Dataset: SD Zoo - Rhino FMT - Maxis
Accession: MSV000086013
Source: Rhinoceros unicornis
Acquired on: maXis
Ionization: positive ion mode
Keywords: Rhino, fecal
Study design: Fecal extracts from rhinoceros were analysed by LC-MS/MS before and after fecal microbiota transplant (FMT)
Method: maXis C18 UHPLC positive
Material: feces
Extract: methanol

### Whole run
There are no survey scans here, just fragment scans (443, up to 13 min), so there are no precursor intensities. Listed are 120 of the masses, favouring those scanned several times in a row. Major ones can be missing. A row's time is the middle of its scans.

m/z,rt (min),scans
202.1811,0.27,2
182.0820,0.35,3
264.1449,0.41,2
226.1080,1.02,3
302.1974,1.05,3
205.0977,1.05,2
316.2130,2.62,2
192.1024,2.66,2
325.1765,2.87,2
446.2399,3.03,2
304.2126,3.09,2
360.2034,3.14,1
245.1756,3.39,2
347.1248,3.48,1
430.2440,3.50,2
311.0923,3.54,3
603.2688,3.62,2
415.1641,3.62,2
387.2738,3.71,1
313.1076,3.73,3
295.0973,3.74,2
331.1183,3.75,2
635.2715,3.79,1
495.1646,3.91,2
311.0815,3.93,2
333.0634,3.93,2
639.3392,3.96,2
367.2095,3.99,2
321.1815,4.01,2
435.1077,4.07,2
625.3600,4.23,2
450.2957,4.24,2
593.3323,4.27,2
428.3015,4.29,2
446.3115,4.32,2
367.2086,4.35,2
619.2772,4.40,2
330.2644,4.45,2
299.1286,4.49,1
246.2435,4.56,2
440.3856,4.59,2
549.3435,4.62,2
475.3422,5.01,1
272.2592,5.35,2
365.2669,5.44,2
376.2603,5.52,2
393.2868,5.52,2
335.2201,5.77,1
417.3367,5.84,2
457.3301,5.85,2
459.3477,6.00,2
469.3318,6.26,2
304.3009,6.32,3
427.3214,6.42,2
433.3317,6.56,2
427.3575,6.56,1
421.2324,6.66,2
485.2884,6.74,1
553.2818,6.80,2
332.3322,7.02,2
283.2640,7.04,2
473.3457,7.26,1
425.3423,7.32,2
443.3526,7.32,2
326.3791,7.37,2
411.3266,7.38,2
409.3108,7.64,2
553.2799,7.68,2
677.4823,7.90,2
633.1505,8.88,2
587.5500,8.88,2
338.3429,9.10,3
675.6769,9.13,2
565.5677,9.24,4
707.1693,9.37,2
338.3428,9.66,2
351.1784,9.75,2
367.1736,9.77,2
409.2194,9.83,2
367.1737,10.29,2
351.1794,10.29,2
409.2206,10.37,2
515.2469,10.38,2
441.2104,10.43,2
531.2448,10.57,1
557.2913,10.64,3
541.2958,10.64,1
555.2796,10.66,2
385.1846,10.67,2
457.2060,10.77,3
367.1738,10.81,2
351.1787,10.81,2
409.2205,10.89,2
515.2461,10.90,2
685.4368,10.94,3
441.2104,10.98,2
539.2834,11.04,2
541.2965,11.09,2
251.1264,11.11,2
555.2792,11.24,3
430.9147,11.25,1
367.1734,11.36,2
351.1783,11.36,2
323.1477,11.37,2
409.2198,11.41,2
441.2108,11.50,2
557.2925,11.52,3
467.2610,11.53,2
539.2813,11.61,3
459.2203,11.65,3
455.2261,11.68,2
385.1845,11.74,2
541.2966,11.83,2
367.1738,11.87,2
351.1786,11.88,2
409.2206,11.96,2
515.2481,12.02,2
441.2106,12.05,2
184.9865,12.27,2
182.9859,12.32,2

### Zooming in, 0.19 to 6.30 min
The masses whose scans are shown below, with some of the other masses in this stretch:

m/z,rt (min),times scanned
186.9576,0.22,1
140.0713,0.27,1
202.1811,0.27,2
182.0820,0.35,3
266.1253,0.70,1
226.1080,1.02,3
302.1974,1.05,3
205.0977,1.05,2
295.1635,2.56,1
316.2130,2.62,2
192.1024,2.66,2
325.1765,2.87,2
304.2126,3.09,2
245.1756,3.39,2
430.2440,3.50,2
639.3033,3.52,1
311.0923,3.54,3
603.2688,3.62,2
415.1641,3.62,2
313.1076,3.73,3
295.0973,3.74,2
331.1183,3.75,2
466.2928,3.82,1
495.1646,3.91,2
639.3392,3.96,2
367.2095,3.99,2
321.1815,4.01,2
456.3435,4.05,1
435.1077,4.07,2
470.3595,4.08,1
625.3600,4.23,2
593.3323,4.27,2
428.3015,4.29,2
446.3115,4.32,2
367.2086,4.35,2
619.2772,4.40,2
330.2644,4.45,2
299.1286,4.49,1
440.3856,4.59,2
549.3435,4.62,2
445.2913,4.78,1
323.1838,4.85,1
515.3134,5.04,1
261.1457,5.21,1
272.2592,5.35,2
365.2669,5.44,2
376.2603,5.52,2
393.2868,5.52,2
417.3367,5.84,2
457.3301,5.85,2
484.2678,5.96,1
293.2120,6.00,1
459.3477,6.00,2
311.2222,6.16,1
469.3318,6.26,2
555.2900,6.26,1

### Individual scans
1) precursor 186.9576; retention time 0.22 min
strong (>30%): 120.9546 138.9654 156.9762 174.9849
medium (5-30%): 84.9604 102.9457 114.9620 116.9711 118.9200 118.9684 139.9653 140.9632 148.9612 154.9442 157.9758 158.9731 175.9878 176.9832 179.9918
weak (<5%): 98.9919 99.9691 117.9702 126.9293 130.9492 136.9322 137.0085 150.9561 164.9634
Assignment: Reads as inorganic or metal-containing ion.

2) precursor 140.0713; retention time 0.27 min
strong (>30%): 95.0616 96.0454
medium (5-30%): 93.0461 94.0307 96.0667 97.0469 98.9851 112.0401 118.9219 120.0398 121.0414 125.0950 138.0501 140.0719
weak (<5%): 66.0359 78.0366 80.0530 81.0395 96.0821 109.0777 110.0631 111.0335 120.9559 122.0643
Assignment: C7H10NO2+; most likely C7H9NO2 as [M+H]+. No structure assigned. Some main peaks are unassigned, so the spectrum may be mixed.

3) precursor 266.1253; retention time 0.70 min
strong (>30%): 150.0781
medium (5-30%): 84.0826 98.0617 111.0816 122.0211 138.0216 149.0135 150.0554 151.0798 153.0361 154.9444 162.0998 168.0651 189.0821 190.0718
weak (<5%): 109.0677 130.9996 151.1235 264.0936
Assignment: C11H16N5O3+; most likely C11H15N5O3 as [M+H]+. No structure assigned. Likely class: Purine nucleosides. A better scan would help confirm this.
Peak assignments: 190.0718: C8H8N5O+; 151.1235: C9H15N2+; 150.0781: C6H8N5+; 150.0554: C8H8NO2+; 111.0816: C7H11O+; 98.0617: C5H8NO+; 84.0826: C5H10N+

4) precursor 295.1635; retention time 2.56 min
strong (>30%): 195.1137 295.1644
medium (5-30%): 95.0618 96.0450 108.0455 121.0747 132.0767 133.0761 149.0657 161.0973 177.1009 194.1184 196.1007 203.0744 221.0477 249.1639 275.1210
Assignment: Tentative composition C15H23N2O4+.
Peak assignments: 295.1644: precursor; 249.1639: C14H21N2O2+; 195.1137: C10H15N2O2+; 194.1184: C11H16NO2+; 161.0973: C11H13O+; 133.0761: C8H9N2+; 108.0455: C6H6NO+; 96.0450: C5H6NO+; 95.0618: C5H7N2+

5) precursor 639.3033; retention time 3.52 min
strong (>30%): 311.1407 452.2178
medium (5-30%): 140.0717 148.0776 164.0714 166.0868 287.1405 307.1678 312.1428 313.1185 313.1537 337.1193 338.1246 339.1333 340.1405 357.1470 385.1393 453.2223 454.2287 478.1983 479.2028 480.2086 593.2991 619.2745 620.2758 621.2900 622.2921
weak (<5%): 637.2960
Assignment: Ranked ion formulas (unconfirmed): C27H47N2O15+ 0.25. Mass differences fit CH2O2 to 593.2991.

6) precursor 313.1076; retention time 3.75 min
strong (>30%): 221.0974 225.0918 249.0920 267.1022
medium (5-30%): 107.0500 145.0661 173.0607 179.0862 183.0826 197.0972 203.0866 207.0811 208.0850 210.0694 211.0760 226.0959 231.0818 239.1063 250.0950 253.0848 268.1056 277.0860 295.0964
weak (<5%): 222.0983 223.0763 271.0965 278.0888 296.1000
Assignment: C18H17O5+; most likely C18H16O5 as [M+H]+. No structure assigned.
Peak assignments: 295.0964: C18H15O4+; 277.0860: C18H13O3+; 267.1022: C17H15O3+; 249.0920: C17H13O2+; 239.1063: C16H15O2+; 231.0818: C17H11O+; 225.0918: C15H13O2+; 221.0974: C16H13O+; 211.0760: C14H11O2+; 207.0811: C15H11O+; 203.0866: C16H11+; 197.0972: C14H13O+; 183.0826: C13H11O+; 179.0862: C14H11+; 173.0607: C11H9O2+; 145.0661: C10H9O+; 107.0500: C7H7O+

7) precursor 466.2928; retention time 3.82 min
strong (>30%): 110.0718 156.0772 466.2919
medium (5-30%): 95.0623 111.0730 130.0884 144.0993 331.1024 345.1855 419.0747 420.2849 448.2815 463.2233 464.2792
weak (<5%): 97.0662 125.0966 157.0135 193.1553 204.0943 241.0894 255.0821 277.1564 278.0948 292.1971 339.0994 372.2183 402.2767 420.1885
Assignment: Tentative composition C24H40N3O6+.
Peak assignments: 466.2919: precursor; 448.2815: C24H38N3O5+; 420.2849: C23H38N3O4+; 402.2767: C23H36N3O3+; 277.1564: C15H21N2O3+; 255.0821: C19H11O+; 241.0894: C15H13O3+; 193.1553: C8H21N2O3+; 157.0135: C6H5O5+; 156.0772: C6H10N3O2+; 130.0884: C6H12NO2+; 125.0966: C8H13O+; 110.0718: C5H8N3+; 97.0662: C6H9O+; 95.0623: C5H7N2+

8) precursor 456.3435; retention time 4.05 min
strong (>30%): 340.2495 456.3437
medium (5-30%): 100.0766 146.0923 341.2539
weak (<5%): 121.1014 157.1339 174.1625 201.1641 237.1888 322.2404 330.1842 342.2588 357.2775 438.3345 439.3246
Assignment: Tentative composition C24H46N3O5+.
Peak assignments: 456.3437: precursor; 439.3246: C24H43N2O5+; 438.3345: C24H44N3O4+; 340.2495: C19H34NO4+; 322.2404: C19H32NO3+; 146.0923: C5H12N3O2+; 100.0766: C5H10NO+

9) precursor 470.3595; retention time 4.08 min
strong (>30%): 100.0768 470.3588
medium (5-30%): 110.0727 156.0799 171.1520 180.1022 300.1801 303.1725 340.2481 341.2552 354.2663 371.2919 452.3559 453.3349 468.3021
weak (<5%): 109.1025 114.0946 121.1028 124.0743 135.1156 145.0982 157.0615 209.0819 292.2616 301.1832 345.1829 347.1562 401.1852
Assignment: Ranked ion formulas (unconfirmed): C25H48N3O5+ 0.59. Assuming C25H48N3O5+: fragments: 453.3349 C25H45N2O5+, 452.3559 C25H46N3O4+, 371.2919 C20H39N2O4+, 354.2663 C20H36NO4+, 340.2481 C19H34NO4+, 300.1801 C15H26NO5+, 292.2616 C14H34N3O3+, 209.0819 C11H13O4+, 180.1022 C10H14NO2+, 171.1520 C9H19N2O+, 157.0615 C6H9N2O3+, 145.0982 C6H13N2O2+, 135.1156 C5H15N2O2+, 121.1028 C9H13+, 110.0727 C5H8N3+, 109.1025 C8H13+, 100.0768 C5H10NO+. Mass differences fit NH3 to 453.3349.

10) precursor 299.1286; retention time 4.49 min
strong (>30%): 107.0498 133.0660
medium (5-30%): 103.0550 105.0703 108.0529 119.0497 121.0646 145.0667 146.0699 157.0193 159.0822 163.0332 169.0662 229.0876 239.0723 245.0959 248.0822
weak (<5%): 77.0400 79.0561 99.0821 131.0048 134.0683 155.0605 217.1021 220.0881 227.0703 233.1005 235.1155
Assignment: Formula C18H18O4, ion [M+H]+. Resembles Enterolactone (O=C1OCC(Cc2cccc(O)c2)C1Cc1cccc(O)c1) but not peak for peak; possibly an isomer. Compound class: Furanoid lignans.
Peak assignments: 245.0959: C18H13O+; 217.1021: C17H13+; 159.0822: C11H11O+; 145.0667: C10H9O+; 133.0660: C9H9O+; 121.0646: C8H9O+; 119.0497: C8H7O+; 107.0498: C7H7O+; 105.0703: C8H9+; 79.0561: C6H7+; 77.0400: C6H5+

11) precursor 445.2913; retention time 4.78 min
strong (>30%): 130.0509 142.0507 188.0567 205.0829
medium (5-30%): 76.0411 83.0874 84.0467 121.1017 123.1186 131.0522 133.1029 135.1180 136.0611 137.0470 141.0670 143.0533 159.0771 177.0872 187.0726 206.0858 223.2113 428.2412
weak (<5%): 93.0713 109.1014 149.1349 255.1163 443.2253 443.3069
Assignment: C22H41N2O7+; most likely C22H40N2O7 as [M+H]+. No structure assigned.
Peak assignments: 205.0829: C7H13N2O5+; 188.0567: C7H10NO5+; 187.0726: C7H11N2O4+; 177.0872: C6H13N2O4+; 159.0771: C6H11N2O3+; 149.1349: C11H17+; 142.0507: C6H8NO3+; 141.0670: C6H9N2O2+; 137.0470: C4H9O5+; 136.0611: C4H10NO4+; 135.1180: C10H15+; 133.1029: C10H13+; 130.0509: C5H8NO3+; 123.1186: C9H15+; 121.1017: C9H13+; 109.1014: C8H13+; 93.0713: C7H9+; 84.0467: C4H6NO+; 83.0874: C6H11+; 76.0411: C2H6NO2+

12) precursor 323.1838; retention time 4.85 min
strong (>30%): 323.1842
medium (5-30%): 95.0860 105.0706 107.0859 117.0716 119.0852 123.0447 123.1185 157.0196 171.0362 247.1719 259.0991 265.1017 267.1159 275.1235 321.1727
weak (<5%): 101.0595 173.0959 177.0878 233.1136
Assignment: C16H28NaO5+; most likely C16H28O5 as [M+Na]+. No structure assigned. Another ion of the same compound would help confirm this.
Peak assignments: 323.1842: precursor; 247.1719: C16H23O2+; 123.1185: C9H15+; 117.0716: C9H9+; 107.0859: C8H11+; 105.0706: C8H9+; 101.0595: C5H9O2+; 95.0860: C7H11+

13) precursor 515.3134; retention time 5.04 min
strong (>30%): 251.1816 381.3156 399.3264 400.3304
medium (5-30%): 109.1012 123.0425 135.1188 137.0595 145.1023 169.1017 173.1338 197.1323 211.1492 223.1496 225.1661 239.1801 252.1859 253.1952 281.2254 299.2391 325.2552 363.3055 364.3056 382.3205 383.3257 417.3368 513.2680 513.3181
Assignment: Tentative composition C27H48O7P+.

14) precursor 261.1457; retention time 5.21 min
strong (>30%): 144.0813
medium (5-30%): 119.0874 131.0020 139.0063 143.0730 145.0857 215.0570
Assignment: Ranked ion formulas (unconfirmed): C11H21N2O5+ 0.44.

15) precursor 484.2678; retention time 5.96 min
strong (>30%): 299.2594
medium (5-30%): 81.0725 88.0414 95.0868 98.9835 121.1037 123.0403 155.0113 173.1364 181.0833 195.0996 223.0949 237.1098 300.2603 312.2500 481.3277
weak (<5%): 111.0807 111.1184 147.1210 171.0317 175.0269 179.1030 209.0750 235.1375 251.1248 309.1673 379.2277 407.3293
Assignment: Probably LPS 15:0, C21H42NO9P, as [M+H]+.
Peak assignments: 379.2277: C18H36O6P+; 299.2594: C18H35O3+; 171.0317: C7H7O5+; 155.0113: C3H8O5P+; 121.1037: C9H13+; 111.1184: C8H15+; 111.0807: C7H11O+; 98.9835: H4O4P+; 95.0868: C7H11+; 88.0414: C3H6NO2+

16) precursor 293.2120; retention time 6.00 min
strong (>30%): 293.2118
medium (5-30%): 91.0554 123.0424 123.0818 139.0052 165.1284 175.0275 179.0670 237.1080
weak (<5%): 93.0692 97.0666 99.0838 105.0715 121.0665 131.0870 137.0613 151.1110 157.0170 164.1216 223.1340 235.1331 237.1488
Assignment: Tentative composition C18H29O3+. A better scan would help confirm this.
Peak assignments: 293.2118: precursor; 237.1488: C14H21O3+; 235.1331: C14H19O3+; 223.1340: C13H19O3+; 165.1284: C11H17O+; 151.1110: C10H15O+; 137.0613: C8H9O2+; 131.0870: C10H11+; 123.0818: C8H11O+; 121.0665: C8H9O+; 105.0715: C8H9+; 97.0666: C6H9O+; 93.0692: C7H9+; 91.0554: C7H7+

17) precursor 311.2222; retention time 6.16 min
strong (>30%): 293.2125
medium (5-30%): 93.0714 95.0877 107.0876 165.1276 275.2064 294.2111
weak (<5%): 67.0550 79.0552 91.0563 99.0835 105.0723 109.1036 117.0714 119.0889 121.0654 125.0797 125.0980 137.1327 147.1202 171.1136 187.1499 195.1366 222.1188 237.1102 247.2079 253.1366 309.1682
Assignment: C18H31O4+; most likely C18H30O4 as [M+H]+. No structure assigned.
Peak assignments: 293.2125: C18H29O3+; 247.2079: C17H27O+; 165.1276: C11H17O+; 117.0714: C9H9+; 109.1036: C8H13+; 107.0876: C8H11+; 105.0723: C8H9+; 95.0877: C7H11+; 93.0714: C7H9+; 91.0563: C7H7+; 79.0552: C6H7+

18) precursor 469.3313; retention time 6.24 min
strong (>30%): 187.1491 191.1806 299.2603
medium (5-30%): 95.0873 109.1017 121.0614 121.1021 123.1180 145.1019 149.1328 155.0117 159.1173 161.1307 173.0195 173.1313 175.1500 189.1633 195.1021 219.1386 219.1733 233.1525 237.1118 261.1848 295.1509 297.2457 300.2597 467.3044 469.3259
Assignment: Composition C30H45O4+; not identified further. A better scan would help confirm this.
Peak assignments: 299.2603: C18H35O3+; 297.2457: C18H33O3+; 261.1848: C17H25O2+; 219.1386: C14H19O2+; 195.1021: C11H15O3+; 191.1806: C14H23+; 189.1633: C14H21+; 187.1491: C14H19+; 175.1500: C13H19+; 159.1173: C12H15+; 149.1328: C11H17+; 145.1019: C11H13+; 123.1180: C9H15+; 121.1021: C9H13+; 109.1017: C8H13+; 95.0873: C7H11+

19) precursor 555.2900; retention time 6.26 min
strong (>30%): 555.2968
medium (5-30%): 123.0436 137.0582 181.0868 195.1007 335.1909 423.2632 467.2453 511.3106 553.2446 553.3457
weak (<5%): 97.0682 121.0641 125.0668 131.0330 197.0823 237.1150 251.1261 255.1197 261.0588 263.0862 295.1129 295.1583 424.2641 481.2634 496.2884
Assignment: Tentative composition C30H44NaO8+. A better scan would help confirm this.
Peak assignments: 555.2968: precursor; 511.3106: C29H44NaO6+; 335.1909: C19H27O5+; 295.1583: C16H23O5+; 251.1261: C12H20NaO4+; 195.1007: C9H16NaO3+; 137.0582: C6H10NaO2+

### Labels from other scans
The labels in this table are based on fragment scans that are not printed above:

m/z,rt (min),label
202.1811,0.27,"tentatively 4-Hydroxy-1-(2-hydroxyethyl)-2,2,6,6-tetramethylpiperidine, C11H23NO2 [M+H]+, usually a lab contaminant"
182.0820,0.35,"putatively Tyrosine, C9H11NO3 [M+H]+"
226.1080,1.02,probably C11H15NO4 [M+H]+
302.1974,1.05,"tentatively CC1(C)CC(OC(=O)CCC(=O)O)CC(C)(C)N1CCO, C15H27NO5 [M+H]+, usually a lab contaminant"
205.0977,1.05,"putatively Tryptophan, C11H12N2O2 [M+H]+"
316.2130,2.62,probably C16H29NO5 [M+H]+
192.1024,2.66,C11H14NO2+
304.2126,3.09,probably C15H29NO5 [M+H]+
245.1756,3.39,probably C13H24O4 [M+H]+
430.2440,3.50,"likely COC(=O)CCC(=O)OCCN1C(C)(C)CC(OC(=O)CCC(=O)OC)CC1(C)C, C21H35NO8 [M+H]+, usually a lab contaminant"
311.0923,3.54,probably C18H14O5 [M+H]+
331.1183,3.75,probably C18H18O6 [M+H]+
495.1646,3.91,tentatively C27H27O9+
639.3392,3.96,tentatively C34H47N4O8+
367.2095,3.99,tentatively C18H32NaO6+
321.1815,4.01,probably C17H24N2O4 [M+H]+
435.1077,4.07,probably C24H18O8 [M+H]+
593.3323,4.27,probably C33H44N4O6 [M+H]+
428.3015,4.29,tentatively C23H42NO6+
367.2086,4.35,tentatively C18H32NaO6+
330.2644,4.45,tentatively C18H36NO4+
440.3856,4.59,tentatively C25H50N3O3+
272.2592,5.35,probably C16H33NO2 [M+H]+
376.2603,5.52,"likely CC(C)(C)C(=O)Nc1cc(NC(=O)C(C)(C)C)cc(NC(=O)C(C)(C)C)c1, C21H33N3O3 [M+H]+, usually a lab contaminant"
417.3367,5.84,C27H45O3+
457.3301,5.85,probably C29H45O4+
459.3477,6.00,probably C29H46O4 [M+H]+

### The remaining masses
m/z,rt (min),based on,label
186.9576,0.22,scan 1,probably an inorganic or metal-containing ion
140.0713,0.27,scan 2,probably C7H9NO2 [M+H]+ (the spectrum may be mixed)
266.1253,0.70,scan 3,probably C11H15N5O3 [M+H]+
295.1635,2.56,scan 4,tentatively C15H23N2O4+
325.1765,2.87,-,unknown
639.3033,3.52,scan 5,unknown
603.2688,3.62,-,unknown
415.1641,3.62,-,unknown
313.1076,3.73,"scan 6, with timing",probably [M+H-H2O]+ of the molecule that gives 331.1183 (C18H18O6)
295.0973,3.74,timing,probably [M+H-2H2O]+ of the molecule that gives 331.1183 (C18H18O6)
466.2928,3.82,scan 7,tentatively C24H40N3O6+
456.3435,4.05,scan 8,tentatively C24H46N3O5+
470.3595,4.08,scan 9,unknown
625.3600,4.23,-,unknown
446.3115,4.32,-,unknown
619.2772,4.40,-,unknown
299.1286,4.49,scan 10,"tentatively Enterolactone or an isomer, C18H18O4 [M+H]+"
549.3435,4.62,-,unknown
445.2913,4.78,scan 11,probably C22H40N2O7 [M+H]+
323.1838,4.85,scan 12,probably C16H28O5 [M+Na]+
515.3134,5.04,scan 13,tentatively C27H48O7P+
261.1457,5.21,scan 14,unknown
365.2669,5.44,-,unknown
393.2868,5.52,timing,"probably [M+NH4]+ of the molecule that gives 376.2603 (C21H33N3O3), usually a lab contaminant"
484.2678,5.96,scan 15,"likely LPS 15:0, C21H42NO9P [M+H]+"
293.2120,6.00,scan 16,tentatively C18H29O3+
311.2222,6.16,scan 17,probably C18H30O4 [M+H]+
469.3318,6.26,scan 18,probably C30H45O4+
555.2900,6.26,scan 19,tentatively C30H44NaO8+

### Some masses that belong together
- At 3.75 min, 3 masses probably come from one molecule, C18H18O6: 331.1183 [M+H]+, 313.1076 [M+H-H2O]+ and 295.0973 [M+H-2H2O]+.
- At 5.52 min, 2 masses probably come from one molecule, likely CC(C)(C)C(=O)Nc1cc(NC(=O)C(C)(C)C)cc(NC(=O)C(C)(C)C)c1 (C21H33N3O3), usually a lab contaminant: 376.2603 [M+H]+ and 393.2868 [M+NH4]+.